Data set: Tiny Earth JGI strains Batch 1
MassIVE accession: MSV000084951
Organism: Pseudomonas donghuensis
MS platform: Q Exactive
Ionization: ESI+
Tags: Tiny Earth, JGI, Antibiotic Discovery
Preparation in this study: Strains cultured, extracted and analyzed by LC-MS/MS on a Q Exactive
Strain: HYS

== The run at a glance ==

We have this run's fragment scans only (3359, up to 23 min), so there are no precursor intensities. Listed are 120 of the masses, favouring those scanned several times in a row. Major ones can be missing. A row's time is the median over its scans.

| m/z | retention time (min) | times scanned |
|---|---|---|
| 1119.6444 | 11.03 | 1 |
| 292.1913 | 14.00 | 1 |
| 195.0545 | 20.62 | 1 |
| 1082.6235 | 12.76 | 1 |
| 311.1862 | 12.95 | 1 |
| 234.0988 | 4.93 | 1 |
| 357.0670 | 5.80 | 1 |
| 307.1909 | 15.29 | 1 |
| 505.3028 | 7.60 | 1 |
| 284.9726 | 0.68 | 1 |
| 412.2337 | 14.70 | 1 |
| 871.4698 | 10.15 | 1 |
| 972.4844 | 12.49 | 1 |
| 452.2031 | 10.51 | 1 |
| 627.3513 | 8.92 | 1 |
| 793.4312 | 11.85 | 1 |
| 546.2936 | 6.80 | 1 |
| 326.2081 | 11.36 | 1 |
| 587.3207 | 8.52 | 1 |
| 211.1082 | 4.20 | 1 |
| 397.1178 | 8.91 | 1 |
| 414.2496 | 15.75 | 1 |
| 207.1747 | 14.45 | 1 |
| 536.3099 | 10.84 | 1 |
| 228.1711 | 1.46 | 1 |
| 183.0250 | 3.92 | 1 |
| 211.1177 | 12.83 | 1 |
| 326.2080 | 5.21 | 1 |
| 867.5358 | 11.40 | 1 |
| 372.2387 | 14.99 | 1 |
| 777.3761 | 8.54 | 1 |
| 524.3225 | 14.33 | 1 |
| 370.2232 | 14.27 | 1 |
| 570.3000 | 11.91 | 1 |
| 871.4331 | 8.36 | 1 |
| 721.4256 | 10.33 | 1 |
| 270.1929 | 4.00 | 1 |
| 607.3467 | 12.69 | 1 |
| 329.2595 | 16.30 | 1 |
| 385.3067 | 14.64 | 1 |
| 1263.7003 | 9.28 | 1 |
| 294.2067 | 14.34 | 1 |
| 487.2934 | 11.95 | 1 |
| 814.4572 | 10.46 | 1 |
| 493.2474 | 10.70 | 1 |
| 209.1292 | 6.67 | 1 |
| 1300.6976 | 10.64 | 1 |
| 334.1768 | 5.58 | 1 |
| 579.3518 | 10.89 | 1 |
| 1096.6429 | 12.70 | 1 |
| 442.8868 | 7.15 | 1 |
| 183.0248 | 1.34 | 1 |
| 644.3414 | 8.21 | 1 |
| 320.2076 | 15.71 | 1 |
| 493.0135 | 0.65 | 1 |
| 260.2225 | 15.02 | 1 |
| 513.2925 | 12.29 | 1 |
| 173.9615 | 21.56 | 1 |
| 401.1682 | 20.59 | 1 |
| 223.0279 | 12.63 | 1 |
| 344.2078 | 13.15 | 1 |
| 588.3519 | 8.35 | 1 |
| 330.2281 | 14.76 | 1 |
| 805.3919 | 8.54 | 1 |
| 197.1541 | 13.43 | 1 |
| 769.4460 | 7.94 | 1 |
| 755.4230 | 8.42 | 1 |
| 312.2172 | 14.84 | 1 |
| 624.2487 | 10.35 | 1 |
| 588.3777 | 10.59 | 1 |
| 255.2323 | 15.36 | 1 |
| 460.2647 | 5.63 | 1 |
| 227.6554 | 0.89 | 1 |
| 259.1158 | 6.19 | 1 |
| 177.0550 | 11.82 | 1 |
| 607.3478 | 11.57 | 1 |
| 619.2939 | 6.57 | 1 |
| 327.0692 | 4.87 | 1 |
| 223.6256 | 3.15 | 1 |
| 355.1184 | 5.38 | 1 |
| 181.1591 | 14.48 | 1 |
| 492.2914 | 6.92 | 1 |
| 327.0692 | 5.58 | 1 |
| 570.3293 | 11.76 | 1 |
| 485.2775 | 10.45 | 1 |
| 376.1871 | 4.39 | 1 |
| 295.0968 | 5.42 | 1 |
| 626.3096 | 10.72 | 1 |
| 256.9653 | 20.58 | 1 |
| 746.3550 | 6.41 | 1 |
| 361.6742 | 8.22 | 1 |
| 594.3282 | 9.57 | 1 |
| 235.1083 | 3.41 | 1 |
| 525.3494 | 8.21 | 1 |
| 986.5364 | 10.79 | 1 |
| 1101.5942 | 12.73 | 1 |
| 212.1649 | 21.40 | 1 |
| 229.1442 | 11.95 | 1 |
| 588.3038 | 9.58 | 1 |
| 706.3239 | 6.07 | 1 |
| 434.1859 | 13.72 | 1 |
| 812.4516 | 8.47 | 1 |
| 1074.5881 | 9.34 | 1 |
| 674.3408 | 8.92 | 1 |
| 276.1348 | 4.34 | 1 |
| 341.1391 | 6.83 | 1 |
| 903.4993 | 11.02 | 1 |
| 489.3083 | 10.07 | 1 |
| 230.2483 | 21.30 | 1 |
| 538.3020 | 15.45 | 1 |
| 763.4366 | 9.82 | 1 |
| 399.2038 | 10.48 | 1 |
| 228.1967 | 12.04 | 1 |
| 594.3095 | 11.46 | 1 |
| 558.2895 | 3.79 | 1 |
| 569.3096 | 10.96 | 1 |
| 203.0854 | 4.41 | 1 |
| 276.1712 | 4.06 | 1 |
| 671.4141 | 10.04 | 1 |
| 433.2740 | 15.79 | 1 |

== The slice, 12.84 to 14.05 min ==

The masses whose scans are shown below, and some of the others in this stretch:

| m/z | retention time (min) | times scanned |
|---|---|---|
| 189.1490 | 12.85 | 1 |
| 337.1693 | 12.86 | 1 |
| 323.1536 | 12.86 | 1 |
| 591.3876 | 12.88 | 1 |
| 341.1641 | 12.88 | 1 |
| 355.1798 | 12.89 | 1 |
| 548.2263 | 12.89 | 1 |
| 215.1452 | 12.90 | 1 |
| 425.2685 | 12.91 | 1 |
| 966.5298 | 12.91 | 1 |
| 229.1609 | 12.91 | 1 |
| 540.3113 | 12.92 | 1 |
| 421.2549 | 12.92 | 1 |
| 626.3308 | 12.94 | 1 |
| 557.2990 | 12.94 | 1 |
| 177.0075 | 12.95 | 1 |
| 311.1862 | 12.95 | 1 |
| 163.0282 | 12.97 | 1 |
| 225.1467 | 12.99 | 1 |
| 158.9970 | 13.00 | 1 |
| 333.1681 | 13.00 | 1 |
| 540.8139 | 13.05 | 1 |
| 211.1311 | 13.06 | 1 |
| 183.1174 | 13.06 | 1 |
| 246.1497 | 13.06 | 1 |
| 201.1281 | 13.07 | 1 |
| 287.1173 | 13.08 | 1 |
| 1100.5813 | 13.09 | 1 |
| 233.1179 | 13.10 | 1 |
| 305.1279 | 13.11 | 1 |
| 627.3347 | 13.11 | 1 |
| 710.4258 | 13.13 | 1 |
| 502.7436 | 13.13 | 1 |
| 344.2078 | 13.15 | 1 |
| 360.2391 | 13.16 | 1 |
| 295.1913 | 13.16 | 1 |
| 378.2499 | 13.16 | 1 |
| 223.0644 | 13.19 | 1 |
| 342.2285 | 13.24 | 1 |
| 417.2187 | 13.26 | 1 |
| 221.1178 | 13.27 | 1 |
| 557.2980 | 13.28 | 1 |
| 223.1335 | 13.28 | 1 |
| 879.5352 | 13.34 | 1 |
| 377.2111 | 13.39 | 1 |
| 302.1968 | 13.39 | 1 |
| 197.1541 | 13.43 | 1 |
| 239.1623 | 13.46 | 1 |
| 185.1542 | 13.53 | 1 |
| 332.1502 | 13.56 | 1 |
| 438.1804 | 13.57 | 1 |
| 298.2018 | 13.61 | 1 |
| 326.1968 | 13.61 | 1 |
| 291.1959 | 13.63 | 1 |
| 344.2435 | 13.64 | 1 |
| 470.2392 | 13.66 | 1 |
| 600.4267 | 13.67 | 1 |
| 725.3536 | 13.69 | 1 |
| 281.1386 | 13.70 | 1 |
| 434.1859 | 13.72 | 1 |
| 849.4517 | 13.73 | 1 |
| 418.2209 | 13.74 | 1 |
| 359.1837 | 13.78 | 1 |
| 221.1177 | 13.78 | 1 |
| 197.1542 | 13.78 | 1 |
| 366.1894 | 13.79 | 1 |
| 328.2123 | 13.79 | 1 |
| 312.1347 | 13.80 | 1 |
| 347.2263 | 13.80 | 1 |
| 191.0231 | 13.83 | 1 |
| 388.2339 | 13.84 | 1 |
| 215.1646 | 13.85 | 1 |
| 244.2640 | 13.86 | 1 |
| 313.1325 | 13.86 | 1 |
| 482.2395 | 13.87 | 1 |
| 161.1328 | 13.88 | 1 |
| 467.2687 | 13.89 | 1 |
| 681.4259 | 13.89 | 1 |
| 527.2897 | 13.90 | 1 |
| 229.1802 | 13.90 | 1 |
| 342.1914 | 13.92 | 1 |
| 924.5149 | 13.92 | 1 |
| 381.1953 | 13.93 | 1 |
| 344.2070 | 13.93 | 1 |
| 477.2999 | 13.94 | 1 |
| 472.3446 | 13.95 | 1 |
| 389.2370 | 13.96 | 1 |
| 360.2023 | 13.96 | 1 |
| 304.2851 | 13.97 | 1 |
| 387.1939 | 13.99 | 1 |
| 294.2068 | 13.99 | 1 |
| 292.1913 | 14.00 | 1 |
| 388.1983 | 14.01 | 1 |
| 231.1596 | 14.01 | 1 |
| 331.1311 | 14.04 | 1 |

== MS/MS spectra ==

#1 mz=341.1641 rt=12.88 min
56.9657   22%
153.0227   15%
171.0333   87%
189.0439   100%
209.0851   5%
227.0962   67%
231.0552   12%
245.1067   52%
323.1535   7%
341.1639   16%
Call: Likely metal adduct ion.

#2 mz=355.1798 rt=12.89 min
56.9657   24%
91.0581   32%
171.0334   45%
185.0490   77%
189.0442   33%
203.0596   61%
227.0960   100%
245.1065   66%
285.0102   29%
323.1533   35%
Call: Likely metal adduct ion.

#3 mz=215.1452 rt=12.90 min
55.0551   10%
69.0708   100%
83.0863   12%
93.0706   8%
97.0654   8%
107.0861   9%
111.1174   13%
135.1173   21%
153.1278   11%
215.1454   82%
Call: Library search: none. Formula: undetermined. Small ions: 153.1278 C10H17O+, 135.1173 C10H15+, 111.1174 C8H15+, 107.0861 C8H11+, 97.0654 C6H9O+, 93.0706 C7H9+, 83.0863 C6H11+.

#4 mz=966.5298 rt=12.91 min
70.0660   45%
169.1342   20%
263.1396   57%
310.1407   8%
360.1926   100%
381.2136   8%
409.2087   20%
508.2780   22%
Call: C48H72N9O12+; most likely C48H71N9O12 as [M+H]+. No structure assigned.
Assigned peaks: 360.1926 = C19H26N3O4+; 310.1407 = C14H20N3O5+; 263.1396 = C14H19N2O3+; 169.1342 = C9H17N2O+; 70.0660 = C4H8N+

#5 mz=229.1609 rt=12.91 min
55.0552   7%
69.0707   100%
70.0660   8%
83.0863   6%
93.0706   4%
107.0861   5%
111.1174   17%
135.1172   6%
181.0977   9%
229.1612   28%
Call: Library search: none. Formula: undetermined. Small ions: 135.1172 C10H15+, 111.1174 C8H15+.

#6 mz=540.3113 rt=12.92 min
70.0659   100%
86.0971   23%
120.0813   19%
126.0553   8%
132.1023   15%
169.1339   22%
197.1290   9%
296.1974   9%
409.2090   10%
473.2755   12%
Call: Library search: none. Formula: undetermined. Small ions: 169.1339 C9H17N2O+, 132.1023 C6H14NO2+, 126.0553 C6H8NO2+, 120.0813 C8H10N+, 86.0971 C5H12N+. Often a marker: 120.0813 (phenylalanine immonium), 86.0971 (leucine or isoleucine immonium); isomers are possible.

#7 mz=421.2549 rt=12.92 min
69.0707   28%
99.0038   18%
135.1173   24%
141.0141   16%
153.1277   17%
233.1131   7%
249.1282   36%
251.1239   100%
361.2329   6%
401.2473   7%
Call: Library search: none. Formula: undetermined. Small ions: 153.1277 C10H17O+, 135.1173 C10H15+.

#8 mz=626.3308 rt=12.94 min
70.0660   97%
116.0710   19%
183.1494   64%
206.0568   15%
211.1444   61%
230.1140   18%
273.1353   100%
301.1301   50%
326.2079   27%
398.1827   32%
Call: C31H44N7O7+; most likely C31H43N7O7 as [M+H]+. No structure assigned.
Assigned peaks: 398.1827 = C20H24N5O4+; 326.2079 = C16H28N3O4+; 273.1353 = C14H17N4O2+; 230.1140 = C9H16N3O4+; 211.1444 = C11H19N2O2+; 206.0568 = C9H8N3O3+; 183.1494 = C10H19N2O+; 116.0710 = C5H10NO2+; 70.0660 = C4H8N+

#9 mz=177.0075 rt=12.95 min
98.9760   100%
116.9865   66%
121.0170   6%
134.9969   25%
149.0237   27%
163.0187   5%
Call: Probably not a sample metabolite as such: calcium adduct ion, CaC4H9O5+.

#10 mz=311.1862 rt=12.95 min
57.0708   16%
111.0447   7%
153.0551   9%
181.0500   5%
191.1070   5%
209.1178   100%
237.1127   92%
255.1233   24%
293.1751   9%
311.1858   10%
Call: C17H27O5+; most likely C17H26O5 as [M+H]+. No structure assigned.
Assigned peaks: 311.1858 = precursor; 293.1751 = C17H25O4+ (H2O lost); 255.1233 = C13H19O5+ (C4H8 lost); 237.1127 = C13H17O4+ (C4H10O lost); 209.1178 = C12H17O3+ (C5H10O2 lost); 191.1070 = C12H15O2+ (C5H12O3 lost); 181.0500 = C9H9O4+ (C8H18O lost); 153.0551 = C8H9O3+ (C9H18O2 lost); 111.0447 = C6H7O2+; 57.0708 = C4H9+

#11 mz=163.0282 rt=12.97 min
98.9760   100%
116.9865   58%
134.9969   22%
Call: Likely inorganic or metal-containing ion.

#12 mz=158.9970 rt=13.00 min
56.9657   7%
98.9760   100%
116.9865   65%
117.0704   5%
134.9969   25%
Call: Likely inorganic or metal-containing ion.

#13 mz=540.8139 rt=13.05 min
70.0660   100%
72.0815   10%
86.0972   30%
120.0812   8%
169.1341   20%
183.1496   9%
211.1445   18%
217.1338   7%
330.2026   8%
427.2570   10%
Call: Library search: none. Formula: undetermined. Small ions: 169.1341 C9H17N2O+, 120.0812 C8H10N+, 86.0972 C5H12N+, 72.0815 C4H10N+. Often a marker: 86.0972 (leucine or isoleucine immonium); isomers are possible.

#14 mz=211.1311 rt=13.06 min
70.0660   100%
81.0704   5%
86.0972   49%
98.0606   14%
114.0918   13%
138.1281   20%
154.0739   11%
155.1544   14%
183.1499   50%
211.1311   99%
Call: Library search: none. Formula: undetermined. Small ions: 138.1281 C9H16N+, 86.0972 C5H12N+. Often a marker: 86.0972 (leucine or isoleucine immonium); isomers are possible.

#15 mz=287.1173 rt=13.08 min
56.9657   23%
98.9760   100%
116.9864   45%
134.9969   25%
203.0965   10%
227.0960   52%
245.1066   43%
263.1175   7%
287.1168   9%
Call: Probably not a sample metabolite as such: calcium adduct ion, CaC12H23O5+.

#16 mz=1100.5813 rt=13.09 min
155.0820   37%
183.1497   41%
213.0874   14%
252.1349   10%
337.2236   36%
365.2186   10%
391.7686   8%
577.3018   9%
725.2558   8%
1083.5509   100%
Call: Ion formula C55H78N11O13+; adduct and structure open. Likely class: Carboxylic acids and derivatives. This scan alone may not settle the call.
Assigned peaks: 725.2558 = C32H37N8O12+; 252.1349 = C12H18N3O3+; 213.0874 = C9H13N2O4+; 183.1497 = C10H19N2O+; 155.0820 = C7H11N2O2+

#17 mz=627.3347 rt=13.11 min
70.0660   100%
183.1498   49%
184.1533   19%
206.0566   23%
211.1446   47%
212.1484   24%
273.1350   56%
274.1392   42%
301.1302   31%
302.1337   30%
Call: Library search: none. Formula: undetermined.

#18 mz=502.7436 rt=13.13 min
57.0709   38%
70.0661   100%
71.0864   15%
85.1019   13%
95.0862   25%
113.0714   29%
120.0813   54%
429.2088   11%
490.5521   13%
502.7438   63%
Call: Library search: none. Formula: undetermined. Small ions: 120.0813 C8H10N+, 113.0714 C5H9N2O+, 95.0862 C7H11+, 85.1019 C6H13+. Often a marker: 120.0813 (phenylalanine immonium); isomers are possible.

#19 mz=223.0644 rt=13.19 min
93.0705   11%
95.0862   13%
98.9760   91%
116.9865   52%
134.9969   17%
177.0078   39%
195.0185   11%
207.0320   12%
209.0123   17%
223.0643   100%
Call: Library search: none. Formula: undetermined. Small ions: 95.0862 C7H11+, 93.0705 C7H9+.

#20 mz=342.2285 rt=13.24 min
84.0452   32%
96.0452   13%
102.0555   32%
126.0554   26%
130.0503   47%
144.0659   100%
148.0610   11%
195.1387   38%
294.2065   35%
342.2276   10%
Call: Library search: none. Formula: undetermined. Small ions: 148.0610 C5H10NO4+, 144.0659 C6H10NO3+, 130.0503 C5H8NO3+, 126.0554 C6H8NO2+, 102.0555 C4H8NO2+, 96.0452 C5H6NO+, 84.0452 C4H6NO+. Often a marker: 84.0452 (glutamate or glutamine fragment); isomers are possible.

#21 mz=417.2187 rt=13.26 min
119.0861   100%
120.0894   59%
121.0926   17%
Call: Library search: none. Tentative formulas, best first: C26H29N2O3+, score 0.28. Small ions: 119.0861 C9H11+.

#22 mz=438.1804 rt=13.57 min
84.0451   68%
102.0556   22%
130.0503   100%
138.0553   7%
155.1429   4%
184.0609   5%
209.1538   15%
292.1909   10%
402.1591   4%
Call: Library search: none. Tentative formulas, best first: C18H32NO9S+, score 0.44. Small ions: 138.0553 C7H8NO2+, 130.0503 C5H8NO3+, 102.0556 C4H8NO2+, 84.0451 C4H6NO+. Often a marker: 84.0451 (glutamate or glutamine fragment); isomers are possible.

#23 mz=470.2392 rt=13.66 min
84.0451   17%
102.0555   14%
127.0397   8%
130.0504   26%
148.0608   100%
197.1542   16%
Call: Ion formula probably C23H36NO9+.
Assigned peaks: 197.1542 = C12H21O2+; 148.0608 = C5H10NO4+; 130.0504 = C5H8NO3+; 127.0397 = C6H7O3+; 102.0555 = C4H8NO2+; 84.0451 = C4H6NO+

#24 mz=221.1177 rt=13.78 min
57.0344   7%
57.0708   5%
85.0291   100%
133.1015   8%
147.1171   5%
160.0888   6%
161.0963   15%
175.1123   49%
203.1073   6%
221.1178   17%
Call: Ion formula C13H17O3+; adduct and structure open.
Assigned peaks: 221.1178 = precursor; 203.1073 = C13H15O2+ (H2O lost); 175.1123 = C12H15O+ (CH2O2 lost); 161.0963 = C11H13O+ (C2H4O2 lost); 147.1171 = C11H15+ (C2H2O3 lost); 133.1015 = C10H13+ (C3H4O3 lost); 85.0291 = C4H5O2+ (C9H12O lost); 57.0708 = C4H9+ (C9H8O3 lost); 57.0344 = C3H5O+ (C10H12O2 lost)

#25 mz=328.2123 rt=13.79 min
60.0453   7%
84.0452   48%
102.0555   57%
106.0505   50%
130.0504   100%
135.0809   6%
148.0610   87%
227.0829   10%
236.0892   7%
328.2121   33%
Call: Ion formula probably C17H30NO5+. Another ion of the same compound would help confirm this.
Assigned peaks: 328.2121 = precursor; 148.0610 = C5H10NO4+ (C12H20O lost); 135.0809 = C9H11O+ (C8H19NO4 lost); 130.0504 = C5H8NO3+ (C12H22O2 lost); 106.0505 = C3H8NO3+; 102.0555 = C4H8NO2+; 84.0452 = C4H6NO+; 60.0453 = C2H6NO+

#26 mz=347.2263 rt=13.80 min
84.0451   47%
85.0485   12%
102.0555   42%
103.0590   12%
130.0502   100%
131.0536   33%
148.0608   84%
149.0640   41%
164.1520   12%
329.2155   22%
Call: Ion formula probably C17H32NO6+. The selected precursor is its M+1 isotope peak.

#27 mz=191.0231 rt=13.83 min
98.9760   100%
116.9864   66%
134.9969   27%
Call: Probably not a sample metabolite as such: calcium adduct ion, CaC5H11O5+.

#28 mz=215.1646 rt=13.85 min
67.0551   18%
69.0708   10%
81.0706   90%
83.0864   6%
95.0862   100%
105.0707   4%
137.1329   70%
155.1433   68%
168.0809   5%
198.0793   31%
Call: C12H23O3+; most likely C12H22O3 as [M+H]+. No structure assigned.
Assigned peaks: 155.1433 = C10H19O+ (C2H4O2 lost); 137.1329 = C10H17+ (C2H6O3 lost); 105.0707 = C8H9+; 95.0862 = C7H11+ (C5H12O3 lost); 83.0864 = C6H11+ (C6H12O3 lost); 81.0706 = C6H9+ (C6H14O3 lost); 69.0708 = C5H9+ (C7H14O3 lost); 67.0551 = C5H7+ (C7H16O3 lost)

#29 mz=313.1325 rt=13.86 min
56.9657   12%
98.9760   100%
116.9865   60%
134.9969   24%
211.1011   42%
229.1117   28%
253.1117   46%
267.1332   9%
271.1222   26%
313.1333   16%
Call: Probably not a sample metabolite as such: calcium adduct ion, CaC14H25O5+.

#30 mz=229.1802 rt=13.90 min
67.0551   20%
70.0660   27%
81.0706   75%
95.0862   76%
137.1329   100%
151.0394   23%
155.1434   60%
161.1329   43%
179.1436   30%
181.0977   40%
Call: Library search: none. Formula: undetermined. Small ions: 155.1434 C10H19O+, 137.1329 C10H17+, 95.0862 C7H11+.

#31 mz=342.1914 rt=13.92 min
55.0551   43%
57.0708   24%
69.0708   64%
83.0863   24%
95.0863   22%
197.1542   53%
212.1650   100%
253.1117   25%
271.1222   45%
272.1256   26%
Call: Ion formula probably C17H28NO6+. Another ion of the same compound would help confirm this.
Assigned peaks: 272.1256 = C13H20O6+•; 212.1650 = C12H22NO2+ (C5H6O4 lost); 197.1542 = C12H21O2+ (C5H7NO4 lost); 95.0863 = C7H11+; 83.0863 = C6H11+; 69.0708 = C5H9+; 57.0708 = C4H9+; 55.0551 = C4H7+

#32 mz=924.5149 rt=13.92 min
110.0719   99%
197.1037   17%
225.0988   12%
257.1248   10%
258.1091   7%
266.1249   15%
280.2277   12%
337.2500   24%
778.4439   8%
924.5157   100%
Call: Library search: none. Formula: undetermined. Small ions: 110.0719 C5H8N3+. Often a marker: 110.0719 (histidine immonium); isomers are possible.

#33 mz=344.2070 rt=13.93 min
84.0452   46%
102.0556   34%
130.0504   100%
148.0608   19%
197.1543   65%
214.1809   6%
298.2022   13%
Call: C17H30NO6+; most likely C17H29NO6 as [M+H]+. No structure assigned. Likely class: Carboxylic acids and derivatives.
Assigned peaks: 298.2022 = C16H28NO4+ (CH2O2 lost); 214.1809 = C12H24NO2+ (C5H6O4 lost); 197.1543 = C12H21O2+ (C5H9NO4 lost); 148.0608 = C5H10NO4+ (C12H20O2 lost); 130.0504 = C5H8NO3+; 102.0556 = C4H8NO2+; 84.0452 = C4H6NO+
Structure candidates for C17H29NO6 [M+H]+, most likely first: CCCCCCCCCC(=O)CC(=O)NC(CCC(=O)O)C(=O)O (in silico) (0.19); 2-(2-oxododecanoylamino)pentanedioic acid, CCCCCCCCCCC(=O)C(=O)NC(CCC(=O)O)C(=O)O (0.05); not listed (0.76)

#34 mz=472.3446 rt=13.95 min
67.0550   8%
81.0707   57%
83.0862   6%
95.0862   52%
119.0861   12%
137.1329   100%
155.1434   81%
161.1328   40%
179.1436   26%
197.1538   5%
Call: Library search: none. Formula: undetermined. Small ions: 161.1328 C12H17+, 155.1434 C10H19O+, 137.1329 C10H17+, 119.0861 C9H11+, 95.0862 C7H11+, 83.0862 C6H11+.

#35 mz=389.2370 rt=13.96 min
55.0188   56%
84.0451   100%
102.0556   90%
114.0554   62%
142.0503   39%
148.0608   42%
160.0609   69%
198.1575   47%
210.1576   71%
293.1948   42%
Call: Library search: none. Formula: undetermined. Small ions: 160.0609 C6H10NO4+, 148.0608 C5H10NO4+, 142.0503 C6H8NO3+, 114.0554 C5H8NO2+, 102.0556 C4H8NO2+, 84.0451 C4H6NO+. Often a marker: 84.0451 (glutamate or glutamine fragment); isomers are possible.

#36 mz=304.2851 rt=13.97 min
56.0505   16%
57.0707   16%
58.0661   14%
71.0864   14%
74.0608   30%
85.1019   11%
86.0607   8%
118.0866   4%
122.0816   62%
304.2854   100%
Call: [M+H]+ of C17H37NO3; a weak lead is N,N-bis(2-hydroxyethyl)tridecan-1-amine oxide, CCCCCCCCCCCCC[N+]([O-])(CCO)CCO or something close to it.
Assigned peaks: 304.2854 = precursor; 122.0816 = C4H12NO3+ (C13H26 lost); 118.0866 = C5H12NO2+ (C12H26O lost); 86.0607 = C4H8NO+; 85.1019 = C6H13+; 74.0608 = C3H8NO+; 71.0864 = C5H11+; 58.0661 = C3H8N+; 57.0707 = C4H9+; 56.0505 = C3H6N+

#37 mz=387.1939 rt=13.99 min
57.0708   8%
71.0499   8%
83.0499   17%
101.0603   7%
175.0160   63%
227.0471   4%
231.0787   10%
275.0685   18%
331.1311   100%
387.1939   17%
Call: Ion formula probably C21H27N2O5+.

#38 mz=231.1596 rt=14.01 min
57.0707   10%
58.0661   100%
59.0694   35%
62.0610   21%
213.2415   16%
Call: Ion formula probably C12H23O4+. This spectrum alone may not be enough to confirm it.

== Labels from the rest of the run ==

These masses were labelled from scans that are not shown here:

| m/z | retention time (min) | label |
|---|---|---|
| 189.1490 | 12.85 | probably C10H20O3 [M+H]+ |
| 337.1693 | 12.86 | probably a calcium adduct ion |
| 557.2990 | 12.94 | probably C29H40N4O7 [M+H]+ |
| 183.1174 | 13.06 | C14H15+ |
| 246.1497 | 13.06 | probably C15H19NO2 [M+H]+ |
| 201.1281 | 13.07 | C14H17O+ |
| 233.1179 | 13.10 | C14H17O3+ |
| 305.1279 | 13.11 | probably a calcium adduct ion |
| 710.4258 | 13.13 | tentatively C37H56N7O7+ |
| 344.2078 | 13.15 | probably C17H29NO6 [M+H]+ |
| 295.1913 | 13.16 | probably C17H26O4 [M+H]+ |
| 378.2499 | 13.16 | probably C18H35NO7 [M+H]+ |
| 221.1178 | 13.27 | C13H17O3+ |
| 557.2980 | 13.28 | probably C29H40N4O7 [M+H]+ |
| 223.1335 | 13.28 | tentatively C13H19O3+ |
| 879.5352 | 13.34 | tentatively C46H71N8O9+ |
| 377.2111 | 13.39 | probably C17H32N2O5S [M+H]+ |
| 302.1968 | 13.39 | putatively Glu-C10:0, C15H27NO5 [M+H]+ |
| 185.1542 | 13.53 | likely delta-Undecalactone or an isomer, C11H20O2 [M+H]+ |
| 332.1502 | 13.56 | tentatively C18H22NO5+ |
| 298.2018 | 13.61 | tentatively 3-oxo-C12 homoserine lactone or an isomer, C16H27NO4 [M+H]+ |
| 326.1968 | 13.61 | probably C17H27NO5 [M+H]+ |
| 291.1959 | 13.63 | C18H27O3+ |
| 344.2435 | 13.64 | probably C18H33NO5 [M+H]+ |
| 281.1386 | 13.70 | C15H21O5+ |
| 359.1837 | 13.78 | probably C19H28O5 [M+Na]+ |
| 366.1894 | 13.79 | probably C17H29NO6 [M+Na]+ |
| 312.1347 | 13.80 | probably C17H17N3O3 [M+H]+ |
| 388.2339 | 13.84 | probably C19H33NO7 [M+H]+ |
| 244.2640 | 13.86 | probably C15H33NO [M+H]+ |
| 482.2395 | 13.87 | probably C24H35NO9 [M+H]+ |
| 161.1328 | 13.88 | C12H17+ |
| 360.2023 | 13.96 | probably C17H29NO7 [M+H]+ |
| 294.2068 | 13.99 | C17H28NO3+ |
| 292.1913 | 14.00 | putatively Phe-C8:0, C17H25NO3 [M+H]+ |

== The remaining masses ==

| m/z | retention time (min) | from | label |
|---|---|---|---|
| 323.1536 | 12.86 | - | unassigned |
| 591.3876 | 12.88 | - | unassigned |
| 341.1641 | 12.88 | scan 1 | probably a metal adduct ion |
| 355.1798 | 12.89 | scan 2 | probably a metal adduct ion |
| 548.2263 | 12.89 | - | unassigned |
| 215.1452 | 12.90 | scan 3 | unassigned |
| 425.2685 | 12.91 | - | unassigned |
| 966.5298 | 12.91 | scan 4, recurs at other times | probably C48H71N9O12 [M+H]+ (perhaps background, or a peak's tail) |
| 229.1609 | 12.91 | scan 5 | unassigned |
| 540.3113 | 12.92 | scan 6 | unassigned |
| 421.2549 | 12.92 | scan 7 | unassigned |
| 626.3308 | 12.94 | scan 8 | probably C31H43N7O7 [M+H]+ |
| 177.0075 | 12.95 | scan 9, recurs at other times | probably a calcium adduct ion (perhaps background, or a peak's tail) |
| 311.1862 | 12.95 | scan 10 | probably C17H26O5 [M+H]+ |
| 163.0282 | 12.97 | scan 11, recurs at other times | probably an inorganic or metal-containing ion (perhaps background, or a peak's tail) |
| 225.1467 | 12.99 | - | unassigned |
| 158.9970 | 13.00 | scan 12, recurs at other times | probably an inorganic or metal-containing ion (perhaps background, or a peak's tail) |
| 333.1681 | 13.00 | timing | probably [M+Na]+ of the molecule that gives 311.1862 (C17H26O5) |
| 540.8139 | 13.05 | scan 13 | unassigned |
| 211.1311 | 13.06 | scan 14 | unassigned |
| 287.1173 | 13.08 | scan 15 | probably a calcium adduct ion |
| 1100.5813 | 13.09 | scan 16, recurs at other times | probably C55H78N11O13+ (perhaps background, or a peak's tail) |
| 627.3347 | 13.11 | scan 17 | unassigned |
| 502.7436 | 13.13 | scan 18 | unassigned |
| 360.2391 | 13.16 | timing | probably [M+H-H2O]+ of the molecule that gives 378.2499 (C18H35NO7) |
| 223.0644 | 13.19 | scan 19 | unassigned |
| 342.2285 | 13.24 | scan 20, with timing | probably [M+H-2H2O]+ of the molecule that gives 378.2499 (C18H35NO7) |
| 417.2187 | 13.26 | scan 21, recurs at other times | unassigned (perhaps background, or a peak's tail) |
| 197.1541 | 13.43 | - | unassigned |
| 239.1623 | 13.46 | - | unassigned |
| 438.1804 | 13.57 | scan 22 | unassigned |
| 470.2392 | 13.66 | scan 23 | tentatively C23H36NO9+ |
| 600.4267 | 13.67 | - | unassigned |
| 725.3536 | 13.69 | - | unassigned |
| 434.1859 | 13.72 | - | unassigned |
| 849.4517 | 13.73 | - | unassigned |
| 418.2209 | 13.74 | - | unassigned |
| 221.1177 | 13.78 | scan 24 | C13H17O3+ |
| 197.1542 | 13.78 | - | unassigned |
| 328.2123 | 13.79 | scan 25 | tentatively C17H30NO5+ |
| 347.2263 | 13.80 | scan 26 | perhaps an isotope peak of C17H32NO6+ |
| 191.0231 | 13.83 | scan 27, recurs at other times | probably a calcium adduct ion (perhaps background, or a peak's tail) |
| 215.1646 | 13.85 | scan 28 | probably C12H22O3 [M+H]+ |
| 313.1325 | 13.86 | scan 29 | probably a calcium adduct ion |
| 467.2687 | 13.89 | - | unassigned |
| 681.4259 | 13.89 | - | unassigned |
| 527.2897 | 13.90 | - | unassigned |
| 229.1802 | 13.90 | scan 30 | unassigned |
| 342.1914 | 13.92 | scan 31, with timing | probably [M+H-H2O]+ of the molecule that gives 360.2023 (C17H29NO7) |
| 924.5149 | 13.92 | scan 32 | unassigned |
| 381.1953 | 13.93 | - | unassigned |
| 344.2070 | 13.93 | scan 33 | probably C17H29NO6 [M+H]+ |
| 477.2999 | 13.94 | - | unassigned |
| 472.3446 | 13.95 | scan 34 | unassigned |
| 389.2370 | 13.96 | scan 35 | unassigned |
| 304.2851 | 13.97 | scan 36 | tentatively N,N-bis(2-hydroxyethyl)tridecan-1-amine oxide or an isomer, C17H37NO3 [M+H]+, usually a lab contaminant |
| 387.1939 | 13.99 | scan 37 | tentatively C21H27N2O5+ |
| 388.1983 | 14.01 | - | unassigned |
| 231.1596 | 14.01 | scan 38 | tentatively C12H23O4+ |
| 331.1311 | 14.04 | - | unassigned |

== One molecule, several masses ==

- At 12.95 min, 2 masses probably come from one molecule, C17H26O5: 311.1862 [M+H]+ and 333.1681 [M+Na]+.
- At 13.16 min, 3 masses probably come from one molecule, C18H35NO7: 378.2499 [M+H]+, 360.2391 [M+H-H2O]+ and 342.2285 [M+H-2H2O]+.
- At 13.96 min, 2 masses probably come from one molecule, C17H29NO7: 360.2023 [M+H]+ and 342.1914 [M+H-H2O]+.